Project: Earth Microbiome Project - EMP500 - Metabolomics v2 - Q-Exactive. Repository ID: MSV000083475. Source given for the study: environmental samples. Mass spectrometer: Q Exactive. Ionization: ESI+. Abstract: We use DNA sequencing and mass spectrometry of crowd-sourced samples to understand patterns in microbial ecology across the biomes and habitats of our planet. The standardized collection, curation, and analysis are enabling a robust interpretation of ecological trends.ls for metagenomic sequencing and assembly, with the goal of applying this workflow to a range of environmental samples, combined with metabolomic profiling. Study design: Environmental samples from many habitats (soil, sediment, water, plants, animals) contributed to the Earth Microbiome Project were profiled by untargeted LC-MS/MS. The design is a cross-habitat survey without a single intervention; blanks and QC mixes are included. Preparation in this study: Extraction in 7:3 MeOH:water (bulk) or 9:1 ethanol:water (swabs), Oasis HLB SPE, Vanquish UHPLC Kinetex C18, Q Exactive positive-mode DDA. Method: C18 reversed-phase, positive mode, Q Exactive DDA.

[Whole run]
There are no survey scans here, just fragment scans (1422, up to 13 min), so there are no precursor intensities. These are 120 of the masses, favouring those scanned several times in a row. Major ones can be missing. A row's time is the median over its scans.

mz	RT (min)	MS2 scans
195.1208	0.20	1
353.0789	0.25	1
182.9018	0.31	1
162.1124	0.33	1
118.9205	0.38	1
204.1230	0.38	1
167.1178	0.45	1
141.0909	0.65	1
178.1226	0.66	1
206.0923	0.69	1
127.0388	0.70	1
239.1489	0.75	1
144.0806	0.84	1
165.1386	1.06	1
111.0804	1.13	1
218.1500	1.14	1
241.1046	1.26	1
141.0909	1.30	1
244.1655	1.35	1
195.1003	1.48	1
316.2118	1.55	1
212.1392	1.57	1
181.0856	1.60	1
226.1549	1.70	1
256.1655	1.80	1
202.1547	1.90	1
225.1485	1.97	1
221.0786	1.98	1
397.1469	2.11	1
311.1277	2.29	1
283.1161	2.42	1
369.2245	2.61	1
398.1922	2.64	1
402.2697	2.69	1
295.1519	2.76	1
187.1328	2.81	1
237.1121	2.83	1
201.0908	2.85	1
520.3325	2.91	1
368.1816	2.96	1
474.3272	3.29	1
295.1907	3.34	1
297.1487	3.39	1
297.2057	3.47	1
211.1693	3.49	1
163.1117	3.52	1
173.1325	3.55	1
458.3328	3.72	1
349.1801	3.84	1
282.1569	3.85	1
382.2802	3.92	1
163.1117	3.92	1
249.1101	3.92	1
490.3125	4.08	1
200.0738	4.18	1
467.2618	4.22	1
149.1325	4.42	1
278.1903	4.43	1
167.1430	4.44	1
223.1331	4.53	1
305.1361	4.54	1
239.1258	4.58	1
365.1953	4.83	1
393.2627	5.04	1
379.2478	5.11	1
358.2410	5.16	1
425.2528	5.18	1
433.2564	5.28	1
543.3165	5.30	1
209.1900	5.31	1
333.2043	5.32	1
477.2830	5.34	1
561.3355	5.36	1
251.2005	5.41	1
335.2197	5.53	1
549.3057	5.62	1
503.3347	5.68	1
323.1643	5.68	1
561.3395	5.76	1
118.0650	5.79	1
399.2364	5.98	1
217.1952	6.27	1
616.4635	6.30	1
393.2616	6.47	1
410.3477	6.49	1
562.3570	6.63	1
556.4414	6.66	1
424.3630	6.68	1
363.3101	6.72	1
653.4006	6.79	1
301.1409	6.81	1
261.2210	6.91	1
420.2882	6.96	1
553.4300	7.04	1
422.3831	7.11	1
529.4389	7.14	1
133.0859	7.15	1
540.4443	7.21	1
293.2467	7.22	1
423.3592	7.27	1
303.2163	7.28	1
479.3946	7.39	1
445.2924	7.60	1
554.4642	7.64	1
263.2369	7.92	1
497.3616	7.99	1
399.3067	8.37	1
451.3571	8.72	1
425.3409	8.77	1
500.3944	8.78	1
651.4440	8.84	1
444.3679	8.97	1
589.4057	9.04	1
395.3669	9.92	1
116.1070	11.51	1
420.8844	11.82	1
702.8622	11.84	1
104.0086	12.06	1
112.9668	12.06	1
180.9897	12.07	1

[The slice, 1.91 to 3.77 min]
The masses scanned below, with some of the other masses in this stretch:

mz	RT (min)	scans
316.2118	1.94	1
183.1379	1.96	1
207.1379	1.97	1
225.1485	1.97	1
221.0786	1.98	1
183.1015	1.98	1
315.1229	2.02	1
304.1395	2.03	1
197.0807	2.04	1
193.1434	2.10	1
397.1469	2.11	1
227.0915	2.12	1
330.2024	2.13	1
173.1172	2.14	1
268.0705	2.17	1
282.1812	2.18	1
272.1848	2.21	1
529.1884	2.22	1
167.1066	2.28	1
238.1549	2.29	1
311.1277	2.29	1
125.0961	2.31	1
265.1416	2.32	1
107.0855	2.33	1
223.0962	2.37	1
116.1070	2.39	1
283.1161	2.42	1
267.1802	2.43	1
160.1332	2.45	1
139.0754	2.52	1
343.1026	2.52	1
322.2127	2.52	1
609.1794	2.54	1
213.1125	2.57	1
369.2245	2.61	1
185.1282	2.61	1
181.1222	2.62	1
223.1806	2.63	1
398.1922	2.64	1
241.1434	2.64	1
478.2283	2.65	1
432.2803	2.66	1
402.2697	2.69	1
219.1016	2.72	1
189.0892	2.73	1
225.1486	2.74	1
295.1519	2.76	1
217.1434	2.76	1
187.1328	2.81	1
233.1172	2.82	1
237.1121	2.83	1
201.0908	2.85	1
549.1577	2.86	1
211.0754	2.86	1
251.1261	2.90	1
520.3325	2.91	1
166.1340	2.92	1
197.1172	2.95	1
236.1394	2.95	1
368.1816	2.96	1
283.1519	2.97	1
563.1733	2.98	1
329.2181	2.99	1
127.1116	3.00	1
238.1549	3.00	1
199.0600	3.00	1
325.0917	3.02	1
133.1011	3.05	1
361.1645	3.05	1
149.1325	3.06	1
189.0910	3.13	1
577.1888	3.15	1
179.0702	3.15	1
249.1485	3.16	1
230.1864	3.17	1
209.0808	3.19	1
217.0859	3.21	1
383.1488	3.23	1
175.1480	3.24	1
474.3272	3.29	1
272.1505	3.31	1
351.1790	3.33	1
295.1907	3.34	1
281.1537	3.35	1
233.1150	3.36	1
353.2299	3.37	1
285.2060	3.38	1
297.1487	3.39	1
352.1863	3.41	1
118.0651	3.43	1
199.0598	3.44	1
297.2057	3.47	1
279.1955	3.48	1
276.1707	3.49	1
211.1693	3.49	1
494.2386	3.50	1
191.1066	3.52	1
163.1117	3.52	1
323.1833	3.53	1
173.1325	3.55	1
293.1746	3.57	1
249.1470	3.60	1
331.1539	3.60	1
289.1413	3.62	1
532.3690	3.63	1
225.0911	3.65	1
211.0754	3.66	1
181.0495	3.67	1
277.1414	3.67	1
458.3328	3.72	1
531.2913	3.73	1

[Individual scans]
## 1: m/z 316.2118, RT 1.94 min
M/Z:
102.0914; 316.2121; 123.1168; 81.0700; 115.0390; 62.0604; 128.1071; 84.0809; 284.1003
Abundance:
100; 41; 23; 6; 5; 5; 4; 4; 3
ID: Likely formula C16H29NO5 ([M+H]+, ion C16H30NO5+). Estimated probability 0.90. Likely class: Fatty Acyls.
Candidates for C16H29NO5 [M+H]+, with the chance of each:
- COC(=O)CCC(=O)OCCN1C(C)(C)CC(O)CC1(C)C 0.11
- CC1(C)CC(OC(=O)CCCC(=O)O)CC(C)(C)N1CCO (in silico) 0.03
- COC(=O)CCC(=O)OC1CC(C)(C)N(CCO)C(C)(C)C1 (in silico) 0.03
- something else 0.83
Peak assignments:
- m/z 316.2121 precursor
- m/z 123.1168 C9H15+
- m/z 115.0390 C5H7O3+
- m/z 102.0914 C5H12NO+
- m/z 81.0700 C6H9+
- m/z 62.0604 C2H8NO+

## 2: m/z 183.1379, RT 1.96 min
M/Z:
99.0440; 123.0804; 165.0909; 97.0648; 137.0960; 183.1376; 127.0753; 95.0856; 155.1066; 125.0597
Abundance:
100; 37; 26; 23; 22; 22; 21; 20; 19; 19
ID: Ion formula C11H19O2+; adduct and structure open. Estimated probability 1.00.
Peak assignments:
- m/z 183.1376 precursor
- m/z 155.1066 C9H15O2+
- m/z 137.0960 C9H13O+
- m/z 127.0753 C7H11O2+
- m/z 125.0597 C7H9O2+
- m/z 123.0804 C8H11O+
- m/z 99.0440 C5H7O2+
- m/z 97.0648 C6H9O+
- m/z 95.0856 C7H11+

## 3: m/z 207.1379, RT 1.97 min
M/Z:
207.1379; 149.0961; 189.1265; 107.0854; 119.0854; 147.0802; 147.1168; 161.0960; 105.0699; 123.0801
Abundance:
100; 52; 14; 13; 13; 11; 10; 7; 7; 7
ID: Ion formula C13H19O2+; adduct and structure open. Estimated probability 1.00.
Peak assignments:
- m/z 207.1379 precursor
- m/z 189.1265 C13H17O+
- m/z 161.0960 C11H13O+
- m/z 149.0961 C10H13O+
- m/z 147.1168 C11H15+
- m/z 147.0802 C10H11O+
- m/z 123.0801 C8H11O+
- m/z 119.0854 C9H11+
- m/z 107.0854 C8H11+
- m/z 105.0699 C8H9+

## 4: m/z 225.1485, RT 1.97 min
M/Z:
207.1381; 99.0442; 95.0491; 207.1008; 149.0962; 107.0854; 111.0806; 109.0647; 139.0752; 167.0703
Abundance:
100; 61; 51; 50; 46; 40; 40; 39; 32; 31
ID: Likely formula C13H20O3 ([M+H]+, ion C13H21O3+). Estimated probability 0.93.
Peak assignments:
- m/z 207.1381 C13H19O2+
- m/z 167.0703 C9H11O3+
- m/z 149.0962 C10H13O+
- m/z 139.0752 C8H11O2+
- m/z 111.0806 C7H11O+
- m/z 109.0647 C7H9O+
- m/z 107.0854 C8H11+
- m/z 99.0442 C5H7O2+
- m/z 95.0491 C6H7O+

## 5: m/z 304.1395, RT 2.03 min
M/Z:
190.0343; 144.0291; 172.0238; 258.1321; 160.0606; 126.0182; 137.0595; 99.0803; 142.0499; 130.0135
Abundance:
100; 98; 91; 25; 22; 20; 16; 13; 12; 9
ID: Best ion formula, uncertain: C13H22NO7+. Estimated probability 0.51.
Peak assignments:
- m/z 190.0343 C6H8NO6+
- m/z 172.0238 C6H6NO5+
- m/z 160.0606 C6H10NO4+
- m/z 144.0291 C5H6NO4+
- m/z 142.0499 C6H8NO3+
- m/z 137.0595 C8H9O2+
- m/z 130.0135 C4H4NO4+
- m/z 126.0182 C5H4NO3+
- m/z 99.0803 C6H11O+

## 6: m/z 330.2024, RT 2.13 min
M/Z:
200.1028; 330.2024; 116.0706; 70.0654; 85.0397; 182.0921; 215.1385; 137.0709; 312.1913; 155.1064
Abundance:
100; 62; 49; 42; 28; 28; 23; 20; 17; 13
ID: Ion formula C15H28N3O5+; adduct and structure open. Estimated probability 0.98. Likely class: Carboxylic acids and derivatives.
Peak assignments:
- m/z 330.2024 precursor
- m/z 312.1913 C15H26N3O4+
- m/z 215.1385 C10H19N2O3+
- m/z 200.1028 C8H14N3O3+
- m/z 182.0921 C8H12N3O2+
- m/z 155.1064 C9H15O2+
- m/z 137.0709 C7H9N2O+
- m/z 116.0706 C5H10NO2+
- m/z 85.0397 C3H5N2O+
- m/z 70.0654 C4H8N+

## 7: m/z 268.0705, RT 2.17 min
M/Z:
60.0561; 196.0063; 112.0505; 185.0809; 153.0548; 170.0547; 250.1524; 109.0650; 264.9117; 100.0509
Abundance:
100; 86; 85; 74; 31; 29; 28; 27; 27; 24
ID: By mass alone: 112.0505 C4H6N3O+, 109.0650 C7H9O+, 100.0509 C3H6N3O+.

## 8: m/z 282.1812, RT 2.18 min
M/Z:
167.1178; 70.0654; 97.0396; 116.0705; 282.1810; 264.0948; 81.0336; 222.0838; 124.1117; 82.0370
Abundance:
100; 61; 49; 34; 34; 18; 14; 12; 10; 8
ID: Best ion formula, uncertain: C14H24N3O3+. Estimated probability 0.81.
Peak assignments:
- m/z 282.1810 precursor
- m/z 167.1178 C9H15N2O+
- m/z 124.1117 C8H14N+
- m/z 116.0705 C5H10NO2+
- m/z 97.0396 C4H5N2O+
- m/z 81.0336 C5H5O+
- m/z 70.0654 C4H8N+

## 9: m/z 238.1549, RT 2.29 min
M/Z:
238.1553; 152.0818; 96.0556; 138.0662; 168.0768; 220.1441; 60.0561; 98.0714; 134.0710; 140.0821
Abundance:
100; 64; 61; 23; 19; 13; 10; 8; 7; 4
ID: Likely formula C12H19N3O2 ([M+H]+, ion C12H20N3O2+). Estimated probability 0.74.
Peak assignments:
- m/z 238.1553 precursor
- m/z 220.1441 C12H18N3O+
- m/z 168.0768 C7H10N3O2+
- m/z 152.0818 C7H10N3O+
- m/z 140.0821 C6H10N3O+
- m/z 138.0662 C6H8N3O+
- m/z 134.0710 C7H8N3+
- m/z 98.0714 C4H8N3+
- m/z 96.0556 C4H6N3+

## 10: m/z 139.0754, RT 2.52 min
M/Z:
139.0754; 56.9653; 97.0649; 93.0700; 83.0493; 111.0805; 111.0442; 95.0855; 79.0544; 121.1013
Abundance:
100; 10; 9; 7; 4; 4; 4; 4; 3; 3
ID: Ion formula C8H11O2+; adduct and structure open. Estimated probability 0.93.
Peak assignments:
- m/z 139.0754 precursor
- m/z 111.0805 C7H11O+
- m/z 111.0442 C6H7O2+
- m/z 97.0649 C6H9O+
- m/z 95.0855 C7H11+
- m/z 93.0700 C7H9+
- m/z 83.0493 C5H7O+
- m/z 79.0544 C6H7+

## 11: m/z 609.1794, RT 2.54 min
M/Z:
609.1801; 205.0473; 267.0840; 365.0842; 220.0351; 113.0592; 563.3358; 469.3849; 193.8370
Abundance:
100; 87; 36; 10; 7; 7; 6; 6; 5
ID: Best ion formula, uncertain: C26H34NaO15+. Estimated probability 0.54.
Peak assignments:
- m/z 609.1801 precursor
- m/z 365.0842 C15H18NaO9+
- m/z 267.0840 C11H16NaO6+
- m/z 205.0473 C9H10NaO4+
- m/z 113.0592 C6H9O2+

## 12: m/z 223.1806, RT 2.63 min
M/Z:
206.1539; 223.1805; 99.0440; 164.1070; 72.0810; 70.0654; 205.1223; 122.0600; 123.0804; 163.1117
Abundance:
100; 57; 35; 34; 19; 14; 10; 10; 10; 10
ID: Likely formula C13H22N2O ([M+H]+, ion C13H23N2O+). Estimated probability 0.96.
Peak assignments:
- m/z 223.1805 precursor
- m/z 206.1539 C13H20NO+
- m/z 164.1070 C10H14NO+
- m/z 163.1117 C11H15O+
- m/z 123.0804 C8H11O+
- m/z 122.0600 C7H8NO+
- m/z 72.0810 C4H10N+
- m/z 70.0654 C4H8N+

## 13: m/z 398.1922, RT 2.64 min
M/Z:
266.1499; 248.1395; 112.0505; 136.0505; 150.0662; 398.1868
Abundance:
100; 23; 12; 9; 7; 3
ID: Formula candidates: C18H28N3O7+ 0.83. If right, neutral C18H27N3O7, [M+H]+. If C18H28N3O7+: assigned product ions: 266.1499 C13H20N3O3+, 248.1395 C13H18N3O2+, 150.0662 C7H8N3O+, 136.0505 C6H6N3O+, 112.0505 C4H6N3O+. Losses from the precursor: C5H8O4 to 266.1499.

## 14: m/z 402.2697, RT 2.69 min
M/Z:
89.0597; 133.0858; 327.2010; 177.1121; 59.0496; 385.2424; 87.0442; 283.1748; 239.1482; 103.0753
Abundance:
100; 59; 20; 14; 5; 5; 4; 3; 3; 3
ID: Likely formula C17H36O9 ([M+NH4]+, ion C17H40NO9+). Estimated probability 0.97. Likely class: Organooxygen compounds.
Candidates for C17H36O9 [M+NH4]+, with the chance of each:
- COCCOCCOCCOCCOCCOCCOCCOCCO 0.23
- OCCOCCOCCOCCCOCCOCCOCCOCCO (in silico) 0.06
- OCCOCCOCCCOCCOCCOCCOCCOCCO (in silico) 0.03
- something else 0.68
Peak assignments:
- m/z 385.2424 C17H37O9+
- m/z 327.2010 C14H31O8+
- m/z 177.1121 C8H17O4+
- m/z 133.0858 C6H13O3+
- m/z 89.0597 C4H9O2+
- m/z 87.0442 C4H7O2+
- m/z 59.0496 C3H7O+

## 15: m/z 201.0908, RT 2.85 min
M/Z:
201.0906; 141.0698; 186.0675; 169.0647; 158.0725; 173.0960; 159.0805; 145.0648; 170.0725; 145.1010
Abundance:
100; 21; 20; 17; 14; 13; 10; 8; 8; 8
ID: Ion formula C13H13O2+; adduct and structure open. Estimated probability 1.00.
Peak assignments:
- m/z 201.0906 precursor
- m/z 186.0675 C12H10O2+•
- m/z 173.0960 C12H13O+
- m/z 170.0725 C12H10O+•
- m/z 169.0647 C12H9O+
- m/z 159.0805 C11H11O+
- m/z 158.0725 C11H10O+•
- m/z 145.1010 C11H13+
- m/z 145.0648 C10H9O+
- m/z 141.0698 C11H9+

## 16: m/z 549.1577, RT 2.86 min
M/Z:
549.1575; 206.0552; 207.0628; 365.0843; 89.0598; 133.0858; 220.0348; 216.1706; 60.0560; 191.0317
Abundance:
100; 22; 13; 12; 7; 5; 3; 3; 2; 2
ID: Likely formula C24H30O13 ([M+Na]+, ion C24H30NaO13+). Estimated probability 0.96. Likely class: Tannins.
Candidates for C24H30O13 [M+Na]+, with the chance of each:
- COc1cc(C(=O)OCC2OC(Oc3c(OC)cc(CO)cc3OC)C(O)C(O)C2O)cc(OC)c1O (in silico) 0.20
- something else 0.80
Peak assignments:
- m/z 549.1575 precursor
- m/z 365.0843 C15H18NaO9+
- m/z 220.0348 C9H9NaO5+•
- m/z 207.0628 C9H12NaO4+
- m/z 206.0552 C9H11NaO4+•
- m/z 191.0317 C8H8NaO4+
- m/z 133.0858 C6H13O3+
- m/z 89.0598 C4H9O2+

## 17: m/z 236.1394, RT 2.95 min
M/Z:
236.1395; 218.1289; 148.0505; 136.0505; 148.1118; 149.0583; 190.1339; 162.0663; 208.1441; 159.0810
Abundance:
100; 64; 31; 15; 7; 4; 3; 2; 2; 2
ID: Ion formula C12H18N3O2+; adduct and structure open. Estimated probability 1.00.
Peak assignments:
- m/z 236.1395 precursor
- m/z 218.1289 C12H16N3O+
- m/z 190.1339 C11H16N3+
- m/z 148.1118 C10H14N+
- m/z 148.0505 C7H6N3O+
- m/z 136.0505 C6H6N3O+

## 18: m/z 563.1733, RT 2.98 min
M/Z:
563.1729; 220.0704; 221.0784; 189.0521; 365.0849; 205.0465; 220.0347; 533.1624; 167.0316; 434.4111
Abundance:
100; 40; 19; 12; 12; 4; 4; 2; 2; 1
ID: Likely formula C25H32O13 ([M+Na]+, ion C25H32NaO13+). Estimated probability 0.95. Likely class: Tannins.
Peak assignments:
- m/z 563.1729 precursor
- m/z 533.1624 C24H30NaO12+
- m/z 365.0849 C15H18NaO9+
- m/z 221.0784 C10H14NaO4+
- m/z 220.0704 C10H13NaO4+•
- m/z 205.0465 C9H10NaO4+
- m/z 189.0521 C9H10NaO3+
- m/z 167.0316 C6H8NaO4+

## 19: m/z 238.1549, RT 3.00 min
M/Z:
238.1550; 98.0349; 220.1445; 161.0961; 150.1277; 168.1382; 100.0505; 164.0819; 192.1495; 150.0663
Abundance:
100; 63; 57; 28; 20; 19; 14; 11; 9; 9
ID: Likely formula C12H19N3O2 ([M+H]+, ion C12H20N3O2+). Estimated probability 0.80.
Peak assignments:
- m/z 238.1550 precursor
- m/z 220.1445 C12H18N3O+
- m/z 192.1495 C11H18N3+
- m/z 168.1382 C10H18NO+
- m/z 164.0819 C8H10N3O+
- m/z 161.0961 C11H13O+
- m/z 150.1277 C10H16N+
- m/z 150.0663 C7H8N3O+
- m/z 100.0505 C3H6N3O+
- m/z 98.0349 C3H4N3O+

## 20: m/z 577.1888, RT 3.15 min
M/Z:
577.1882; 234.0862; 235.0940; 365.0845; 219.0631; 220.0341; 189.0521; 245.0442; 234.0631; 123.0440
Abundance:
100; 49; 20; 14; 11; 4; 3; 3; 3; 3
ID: Likely formula C26H34O13 ([M+Na]+, ion C26H34NaO13+). Estimated probability 0.96. Likely class: Tannins.
Candidates for C26H34O13 [M+Na]+, with the chance of each:
- COc1cc(C(=O)OCC2OC(Oc3c(OC)cc(CCCO)cc3OC)C(O)C(O)C2O)cc(OC)c1O (in silico) 0.20
- something else 0.80
Peak assignments:
- m/z 577.1882 precursor
- m/z 365.0845 C15H18NaO9+
- m/z 245.0442 C13H9O5+
- m/z 235.0940 C11H16NaO4+
- m/z 234.0862 C11H15NaO4+•
- m/z 219.0631 C10H12NaO4+
- m/z 189.0521 C9H10NaO3+
- m/z 123.0440 C7H7O2+

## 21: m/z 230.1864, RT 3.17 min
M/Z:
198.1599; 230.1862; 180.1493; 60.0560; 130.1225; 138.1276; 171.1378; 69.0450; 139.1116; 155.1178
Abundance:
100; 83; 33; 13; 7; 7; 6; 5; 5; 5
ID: Ion formula C11H24N3O2+; adduct and structure open. Estimated probability 0.99.
Peak assignments:
- m/z 230.1862 precursor
- m/z 198.1599 C10H20N3O+
- m/z 180.1493 C10H18N3+
- m/z 171.1378 C10H19O2+
- m/z 155.1178 C8H15N2O+
- m/z 139.1116 C9H15O+
- m/z 138.1276 C9H16N+
- m/z 130.1225 C7H16NO+
- m/z 69.0450 C3H5N2+

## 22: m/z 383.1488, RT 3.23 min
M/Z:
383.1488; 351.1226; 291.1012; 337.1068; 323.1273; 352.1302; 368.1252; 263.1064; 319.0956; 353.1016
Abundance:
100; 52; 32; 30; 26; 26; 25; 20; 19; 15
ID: Ion formula C22H23O6+; adduct and structure open. Estimated probability 1.00.
Peak assignments:
- m/z 383.1488 precursor
- m/z 368.1252 C21H20O6+•
- m/z 353.1016 C20H17O6+
- m/z 352.1302 C21H20O5+•
- m/z 351.1226 C21H19O5+
- m/z 337.1068 C20H17O5+
- m/z 323.1273 C20H19O4+
- m/z 319.0956 C20H15O4+
- m/z 291.1012 C19H15O3+
- m/z 263.1064 C18H15O2+

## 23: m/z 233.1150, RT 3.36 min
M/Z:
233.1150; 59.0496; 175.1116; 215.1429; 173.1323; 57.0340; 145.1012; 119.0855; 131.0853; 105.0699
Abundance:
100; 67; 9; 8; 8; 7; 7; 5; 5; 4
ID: Likely formula C12H18O3 ([M+Na]+, ion C12H18NaO3+). This scan alone may not settle the call. Estimated probability 0.75.
Peak assignments:
- m/z 233.1150 precursor
- m/z 175.1116 C12H15O+
- m/z 145.1012 C11H13+
- m/z 131.0853 C10H11+
- m/z 119.0855 C9H11+
- m/z 105.0699 C8H9+
- m/z 59.0496 C3H7O+
- m/z 57.0340 C3H5O+

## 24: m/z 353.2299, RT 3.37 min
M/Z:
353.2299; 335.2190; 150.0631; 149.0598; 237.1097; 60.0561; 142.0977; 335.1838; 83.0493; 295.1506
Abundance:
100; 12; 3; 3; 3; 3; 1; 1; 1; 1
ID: Best ion formula, uncertain: C18H34NaO5+. This scan alone may not settle the call. Estimated probability 0.83.
Peak assignments:
- m/z 353.2299 precursor
- m/z 335.2190 C18H32NaO4+
- m/z 295.1506 C14H24NaO5+
- m/z 237.1097 C11H18NaO4+
- m/z 149.0598 C9H9O2+
- m/z 83.0493 C5H7O+

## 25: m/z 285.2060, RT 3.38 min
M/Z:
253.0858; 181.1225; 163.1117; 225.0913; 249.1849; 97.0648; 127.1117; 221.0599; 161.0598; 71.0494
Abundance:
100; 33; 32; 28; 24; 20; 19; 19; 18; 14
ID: Ion formula C16H29O4+; adduct and structure open. Much of the strong signal is not assigned to this ion.

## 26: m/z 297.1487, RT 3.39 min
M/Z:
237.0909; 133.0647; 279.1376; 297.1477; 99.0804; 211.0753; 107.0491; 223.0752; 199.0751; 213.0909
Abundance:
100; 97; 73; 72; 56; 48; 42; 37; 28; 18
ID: Probably not a sample metabolite as such: calcium adduct ion, CaC16H26ONa+. Estimated probability 0.53.

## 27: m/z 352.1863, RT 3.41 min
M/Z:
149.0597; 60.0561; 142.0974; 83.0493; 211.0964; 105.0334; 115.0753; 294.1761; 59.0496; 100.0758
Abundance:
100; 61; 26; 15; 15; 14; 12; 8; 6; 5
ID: Best ion formula, uncertain: C17H26N3O5+. Estimated probability 0.83. Likely class: Benzene and substituted derivatives.
Peak assignments:
- m/z 211.0964 C11H15O4+
- m/z 149.0597 C9H9O2+
- m/z 142.0974 C6H12N3O+
- m/z 115.0753 C6H11O2+
- m/z 105.0334 C7H5O+
- m/z 100.0758 C5H10NO+
- m/z 83.0493 C5H7O+
- m/z 59.0496 C3H7O+

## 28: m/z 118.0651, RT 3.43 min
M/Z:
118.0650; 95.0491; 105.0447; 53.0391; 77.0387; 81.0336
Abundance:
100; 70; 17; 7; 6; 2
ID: Best ion formula, uncertain: C8H8N+.

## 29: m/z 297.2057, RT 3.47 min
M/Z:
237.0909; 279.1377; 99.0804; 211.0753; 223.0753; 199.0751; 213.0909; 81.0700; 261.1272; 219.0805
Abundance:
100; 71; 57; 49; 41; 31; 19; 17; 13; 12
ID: Best ion formula, uncertain: C17H29O4+. This scan alone may not settle the call. Much of the strong signal is not assigned to this ion.

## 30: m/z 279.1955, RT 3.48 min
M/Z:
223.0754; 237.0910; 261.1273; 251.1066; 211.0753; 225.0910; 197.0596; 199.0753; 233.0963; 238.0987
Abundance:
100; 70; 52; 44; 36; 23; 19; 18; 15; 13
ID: Ion formula C17H27O3+; adduct and structure open. Another ion of the same compound would help confirm this. Much of the strong signal is not assigned to this ion.

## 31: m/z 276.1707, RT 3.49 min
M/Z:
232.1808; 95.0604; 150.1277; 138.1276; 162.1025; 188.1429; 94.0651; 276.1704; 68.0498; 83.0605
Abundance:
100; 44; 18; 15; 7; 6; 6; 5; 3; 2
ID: Ion formula C15H22N3O2+; adduct and structure open. Estimated probability 0.95.
Candidates for C15H21N3O2 [M+H]+, with the chance of each:
- CCCCCc1cccn1C(Cc1cnc[nH]1)C(=O)O (in silico) 0.12
- something else 0.88
Peak assignments:
- m/z 276.1704 precursor
- m/z 232.1808 C14H22N3+
- m/z 188.1429 C13H18N+
- m/z 162.1025 C9H12N3+
- m/z 150.1277 C10H16N+
- m/z 138.1276 C9H16N+
- m/z 95.0604 C5H7N2+
- m/z 94.0651 C6H8N+

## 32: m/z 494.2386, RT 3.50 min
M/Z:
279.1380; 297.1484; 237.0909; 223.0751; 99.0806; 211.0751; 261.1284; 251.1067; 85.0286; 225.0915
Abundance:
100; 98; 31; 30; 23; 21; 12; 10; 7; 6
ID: Ion formula C25H36NO9+; adduct and structure open. Estimated probability 1.00.
Peak assignments:
- m/z 297.1484 C19H21O3+
- m/z 251.1067 C17H15O2+
- m/z 237.0909 C16H13O2+
- m/z 225.0915 C15H13O2+
- m/z 223.0751 C15H11O2+
- m/z 211.0751 C14H11O2+
- m/z 99.0806 C6H11O+
- m/z 85.0286 C4H5O2+

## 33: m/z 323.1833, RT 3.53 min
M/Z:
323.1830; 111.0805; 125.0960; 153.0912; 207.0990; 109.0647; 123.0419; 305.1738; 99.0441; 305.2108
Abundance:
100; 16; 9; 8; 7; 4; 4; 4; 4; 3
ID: Formula candidates: C16H28NaO5+ 0.22. Losses from the precursor: H2O to 305.1738. By mass alone: 153.0912 C9H13O2+, 125.0960 C8H13O+, 111.0805 C7H11O+, 109.0647 C7H9O+, 99.0441 C5H7O2+.

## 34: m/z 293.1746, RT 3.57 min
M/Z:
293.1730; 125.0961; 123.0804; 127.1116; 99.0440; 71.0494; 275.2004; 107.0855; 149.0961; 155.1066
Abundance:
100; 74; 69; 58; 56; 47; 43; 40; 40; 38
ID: Ion formula C17H25O4+; adduct and structure open. This scan alone may not settle the call. Estimated probability 0.96.
Peak assignments:
- m/z 293.1730 precursor
- m/z 155.1066 C9H15O2+
- m/z 149.0961 C10H13O+
- m/z 127.1116 C8H15O+
- m/z 125.0961 C8H13O+
- m/z 123.0804 C8H11O+
- m/z 107.0855 C8H11+
- m/z 99.0440 C5H7O2+
- m/z 71.0494 C4H7O+

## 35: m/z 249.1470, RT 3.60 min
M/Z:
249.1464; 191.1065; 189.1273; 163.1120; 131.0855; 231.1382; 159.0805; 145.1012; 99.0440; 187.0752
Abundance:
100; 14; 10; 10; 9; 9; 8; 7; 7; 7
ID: By mass alone: 163.1120 C11H15O+, 145.1012 C11H13+, 131.0855 C10H11+, 99.0440 C5H7O2+.

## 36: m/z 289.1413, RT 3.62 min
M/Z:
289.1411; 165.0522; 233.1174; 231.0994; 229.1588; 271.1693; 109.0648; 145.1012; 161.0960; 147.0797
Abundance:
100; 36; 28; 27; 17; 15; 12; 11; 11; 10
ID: Likely formula C15H22O4 ([M+Na]+, ion C15H22NaO4+). This scan alone may not settle the call. Estimated probability 0.77.
Peak assignments:
- m/z 289.1411 precursor
- m/z 233.1174 C14H17O3+
- m/z 231.0994 C12H16NaO3+
- m/z 165.0522 C7H10NaO3+
- m/z 161.0960 C11H13O+
- m/z 147.0797 C10H11O+
- m/z 145.1012 C11H13+
- m/z 109.0648 C7H9O+

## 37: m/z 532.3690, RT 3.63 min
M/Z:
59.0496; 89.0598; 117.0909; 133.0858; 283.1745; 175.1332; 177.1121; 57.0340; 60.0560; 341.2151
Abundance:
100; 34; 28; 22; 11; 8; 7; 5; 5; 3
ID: By mass alone: 133.0858 C6H13O3+, 117.0909 C6H13O2+, 89.0598 C4H9O2+, 59.0496 C3H7O+.

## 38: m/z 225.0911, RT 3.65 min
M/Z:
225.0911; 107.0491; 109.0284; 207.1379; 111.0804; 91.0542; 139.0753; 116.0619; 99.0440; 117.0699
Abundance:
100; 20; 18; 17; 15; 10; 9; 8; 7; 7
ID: Likely formula C15H12O2 ([M+H]+, ion C15H13O2+).

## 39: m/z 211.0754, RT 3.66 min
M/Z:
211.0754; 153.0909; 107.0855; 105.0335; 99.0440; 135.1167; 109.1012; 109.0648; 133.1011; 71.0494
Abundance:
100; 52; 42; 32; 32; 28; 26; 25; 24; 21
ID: Likely formula C14H10O2 ([M+H]+, ion C14H11O2+).

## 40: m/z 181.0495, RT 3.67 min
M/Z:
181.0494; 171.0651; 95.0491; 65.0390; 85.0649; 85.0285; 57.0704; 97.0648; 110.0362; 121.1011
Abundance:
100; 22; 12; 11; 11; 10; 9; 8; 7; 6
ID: [M+H-H2O]+ of C9H10O5; best candidate, uncertain: Syringic acid, COc1cc(C(=O)O)cc(OC)c1O. Estimated probability 0.55.
Candidates for C9H10O5 [M+H-H2O]+, with the chance of each:
- Syringic acid, COc1cc(C(=O)O)cc(OC)c1O 0.55
- 3-Hydroxy-4,5-dimethoxybenzoic acid, COc1cc(C(=O)O)cc(O)c1OC 0.05
- something else 0.40
Peak assignments:
- m/z 181.0494 precursor
- m/z 110.0362 C6H6O2+•
- m/z 97.0648 C6H9O+
- m/z 95.0491 C6H7O+
- m/z 85.0285 C4H5O2+
- m/z 65.0390 C5H5+

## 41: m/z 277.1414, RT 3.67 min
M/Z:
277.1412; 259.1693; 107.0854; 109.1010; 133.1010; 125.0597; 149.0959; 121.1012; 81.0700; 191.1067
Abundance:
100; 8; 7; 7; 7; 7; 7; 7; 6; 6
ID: Best ion formula, uncertain: C14H22NaO4+. Another ion of the same compound would help confirm this. Estimated probability 0.89.
Peak assignments:
- m/z 277.1412 precursor
- m/z 191.1067 C12H15O2+
- m/z 149.0959 C10H13O+
- m/z 133.1010 C10H13+
- m/z 125.0597 C7H9O2+
- m/z 121.1012 C9H13+
- m/z 109.1010 C8H13+
- m/z 107.0854 C8H11+
- m/z 81.0700 C6H9+

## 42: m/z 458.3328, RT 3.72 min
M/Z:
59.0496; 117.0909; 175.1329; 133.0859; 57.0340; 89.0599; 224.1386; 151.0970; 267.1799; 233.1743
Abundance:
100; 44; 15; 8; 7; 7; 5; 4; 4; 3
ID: Likely formula C21H44O9 ([M+NH4]+, ion C21H48NO9+). Estimated probability 0.97. Likely class: Organooxygen compounds.
Candidates for C21H44O9 [M+NH4]+, with the chance of each:
- CC(CO)OCC(C)OCC(C)OCC(C)OCC(C)OCCOCCOCCO (in silico) 0.16
- CC(CO)OCC(C)OCC(C)OCC(C)OCC(C)OCC(C)OCC(O)CO 0.06
- something else 0.78
Peak assignments:
- m/z 175.1329 C9H19O3+
- m/z 133.0859 C6H13O3+
- m/z 117.0909 C6H13O2+
- m/z 89.0599 C4H9O2+
- m/z 59.0496 C3H7O+
- m/z 57.0340 C3H5O+

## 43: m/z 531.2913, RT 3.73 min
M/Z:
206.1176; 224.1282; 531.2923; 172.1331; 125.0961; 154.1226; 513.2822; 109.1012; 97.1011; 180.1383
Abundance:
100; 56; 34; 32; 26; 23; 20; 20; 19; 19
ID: Likely formula C25H42N2O10 ([M+H]+, ion C25H43N2O10+). Estimated probability 0.96. Likely class: Carboxylic acids and derivatives.
Peak assignments:
- m/z 531.2923 precursor
- m/z 513.2822 C25H41N2O9+
- m/z 224.1282 C12H18NO3+
- m/z 206.1176 C12H16NO2+
- m/z 180.1383 C11H18NO+
- m/z 172.1331 C9H18NO2+
- m/z 154.1226 C9H16NO+
- m/z 125.0961 C8H13O+
- m/z 109.1012 C8H13+
- m/z 97.1011 C7H13+

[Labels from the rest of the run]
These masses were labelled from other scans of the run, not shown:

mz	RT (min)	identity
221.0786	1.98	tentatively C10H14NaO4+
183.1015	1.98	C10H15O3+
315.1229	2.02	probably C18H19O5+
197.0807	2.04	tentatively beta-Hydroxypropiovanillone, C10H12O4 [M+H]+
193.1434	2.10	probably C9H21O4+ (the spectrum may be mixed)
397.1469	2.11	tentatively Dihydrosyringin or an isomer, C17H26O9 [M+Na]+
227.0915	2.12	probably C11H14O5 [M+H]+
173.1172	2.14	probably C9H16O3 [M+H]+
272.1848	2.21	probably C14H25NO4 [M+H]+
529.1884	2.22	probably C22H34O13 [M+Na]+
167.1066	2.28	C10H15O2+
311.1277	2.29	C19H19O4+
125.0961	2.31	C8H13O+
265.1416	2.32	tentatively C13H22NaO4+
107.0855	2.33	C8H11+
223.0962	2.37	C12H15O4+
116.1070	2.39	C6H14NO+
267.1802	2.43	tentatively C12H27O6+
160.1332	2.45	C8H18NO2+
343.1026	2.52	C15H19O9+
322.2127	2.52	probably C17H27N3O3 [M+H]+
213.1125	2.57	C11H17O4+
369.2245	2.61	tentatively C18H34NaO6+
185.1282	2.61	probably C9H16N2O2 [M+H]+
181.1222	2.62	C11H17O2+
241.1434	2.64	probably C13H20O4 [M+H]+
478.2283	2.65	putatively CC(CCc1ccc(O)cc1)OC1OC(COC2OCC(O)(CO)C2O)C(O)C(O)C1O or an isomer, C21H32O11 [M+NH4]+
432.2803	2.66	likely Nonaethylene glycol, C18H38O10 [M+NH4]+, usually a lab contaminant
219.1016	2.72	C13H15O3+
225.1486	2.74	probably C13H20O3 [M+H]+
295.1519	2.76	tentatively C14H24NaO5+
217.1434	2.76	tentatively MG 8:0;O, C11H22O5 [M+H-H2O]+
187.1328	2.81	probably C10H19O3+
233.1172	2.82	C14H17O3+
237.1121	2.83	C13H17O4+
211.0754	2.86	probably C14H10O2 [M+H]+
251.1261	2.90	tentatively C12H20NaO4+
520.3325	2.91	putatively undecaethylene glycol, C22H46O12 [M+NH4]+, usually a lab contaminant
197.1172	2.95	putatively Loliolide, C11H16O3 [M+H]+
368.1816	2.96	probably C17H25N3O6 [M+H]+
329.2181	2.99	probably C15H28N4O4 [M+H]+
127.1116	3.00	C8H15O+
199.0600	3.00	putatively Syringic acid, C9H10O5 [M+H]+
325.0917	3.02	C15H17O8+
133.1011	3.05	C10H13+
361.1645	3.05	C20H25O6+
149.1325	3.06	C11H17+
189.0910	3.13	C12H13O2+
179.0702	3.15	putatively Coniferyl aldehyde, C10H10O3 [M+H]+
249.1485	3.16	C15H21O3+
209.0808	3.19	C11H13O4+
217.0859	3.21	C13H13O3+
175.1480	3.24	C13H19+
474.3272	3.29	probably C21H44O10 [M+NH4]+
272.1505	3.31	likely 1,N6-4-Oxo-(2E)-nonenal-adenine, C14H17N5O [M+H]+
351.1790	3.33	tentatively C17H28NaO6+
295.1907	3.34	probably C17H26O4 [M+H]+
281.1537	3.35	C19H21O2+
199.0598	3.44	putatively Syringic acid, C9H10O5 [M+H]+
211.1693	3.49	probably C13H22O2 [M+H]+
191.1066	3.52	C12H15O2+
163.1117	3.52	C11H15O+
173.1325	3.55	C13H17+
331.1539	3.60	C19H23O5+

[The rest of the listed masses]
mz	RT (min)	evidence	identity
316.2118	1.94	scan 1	probably C16H29NO5 [M+H]+
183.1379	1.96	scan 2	C11H19O2+
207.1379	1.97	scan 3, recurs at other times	C13H19O2+ (perhaps background, or a peak's tail)
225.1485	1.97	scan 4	probably C13H20O3 [M+H]+
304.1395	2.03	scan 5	tentatively C13H22NO7+
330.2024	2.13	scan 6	C15H28N3O5+
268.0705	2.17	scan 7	unknown
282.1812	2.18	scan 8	tentatively C14H24N3O3+
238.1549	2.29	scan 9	probably C12H19N3O2 [M+H]+
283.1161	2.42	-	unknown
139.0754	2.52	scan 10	C8H11O2+
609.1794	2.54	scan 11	tentatively C26H34NaO15+
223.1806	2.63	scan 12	probably C13H22N2O [M+H]+
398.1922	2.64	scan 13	unknown
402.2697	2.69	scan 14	probably C17H36O9 [M+NH4]+
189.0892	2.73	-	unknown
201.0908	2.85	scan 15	C13H13O2+
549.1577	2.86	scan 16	probably C24H30O13 [M+Na]+
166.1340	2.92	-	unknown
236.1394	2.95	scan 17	C12H18N3O2+
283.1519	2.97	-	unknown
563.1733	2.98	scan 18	probably C25H32O13 [M+Na]+
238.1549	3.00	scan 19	probably C12H19N3O2 [M+H]+
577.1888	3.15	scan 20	probably C26H34O13 [M+Na]+
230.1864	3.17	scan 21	C11H24N3O2+
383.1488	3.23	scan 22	C22H23O6+
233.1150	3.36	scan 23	probably C12H18O3 [M+Na]+
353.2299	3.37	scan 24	tentatively C18H34NaO5+
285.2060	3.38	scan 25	probably C16H29O4+ (the spectrum may be mixed)
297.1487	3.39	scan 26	probably a calcium adduct ion
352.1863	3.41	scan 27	tentatively C17H26N3O5+
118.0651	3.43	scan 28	tentatively C8H8N+
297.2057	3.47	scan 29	tentatively C17H29O4+ (the spectrum may be mixed)
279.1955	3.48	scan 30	probably C17H27O3+ (the spectrum may be mixed)
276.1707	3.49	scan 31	C15H22N3O2+
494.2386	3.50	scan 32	C25H36NO9+
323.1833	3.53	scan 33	unknown
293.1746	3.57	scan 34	probably C17H25O4+
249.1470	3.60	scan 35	unknown
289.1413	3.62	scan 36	probably C15H22O4 [M+Na]+
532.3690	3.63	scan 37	unknown
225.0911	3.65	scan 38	probably C15H12O2 [M+H]+
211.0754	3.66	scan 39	probably C14H10O2 [M+H]+
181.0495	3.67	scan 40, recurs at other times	tentatively Syringic acid, C9H10O5 [M+H-H2O]+ (perhaps background, or a peak's tail)
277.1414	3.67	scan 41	tentatively C14H22NaO4+
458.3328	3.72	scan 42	probably C21H44O9 [M+NH4]+
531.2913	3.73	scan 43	probably C25H42N2O10 [M+H]+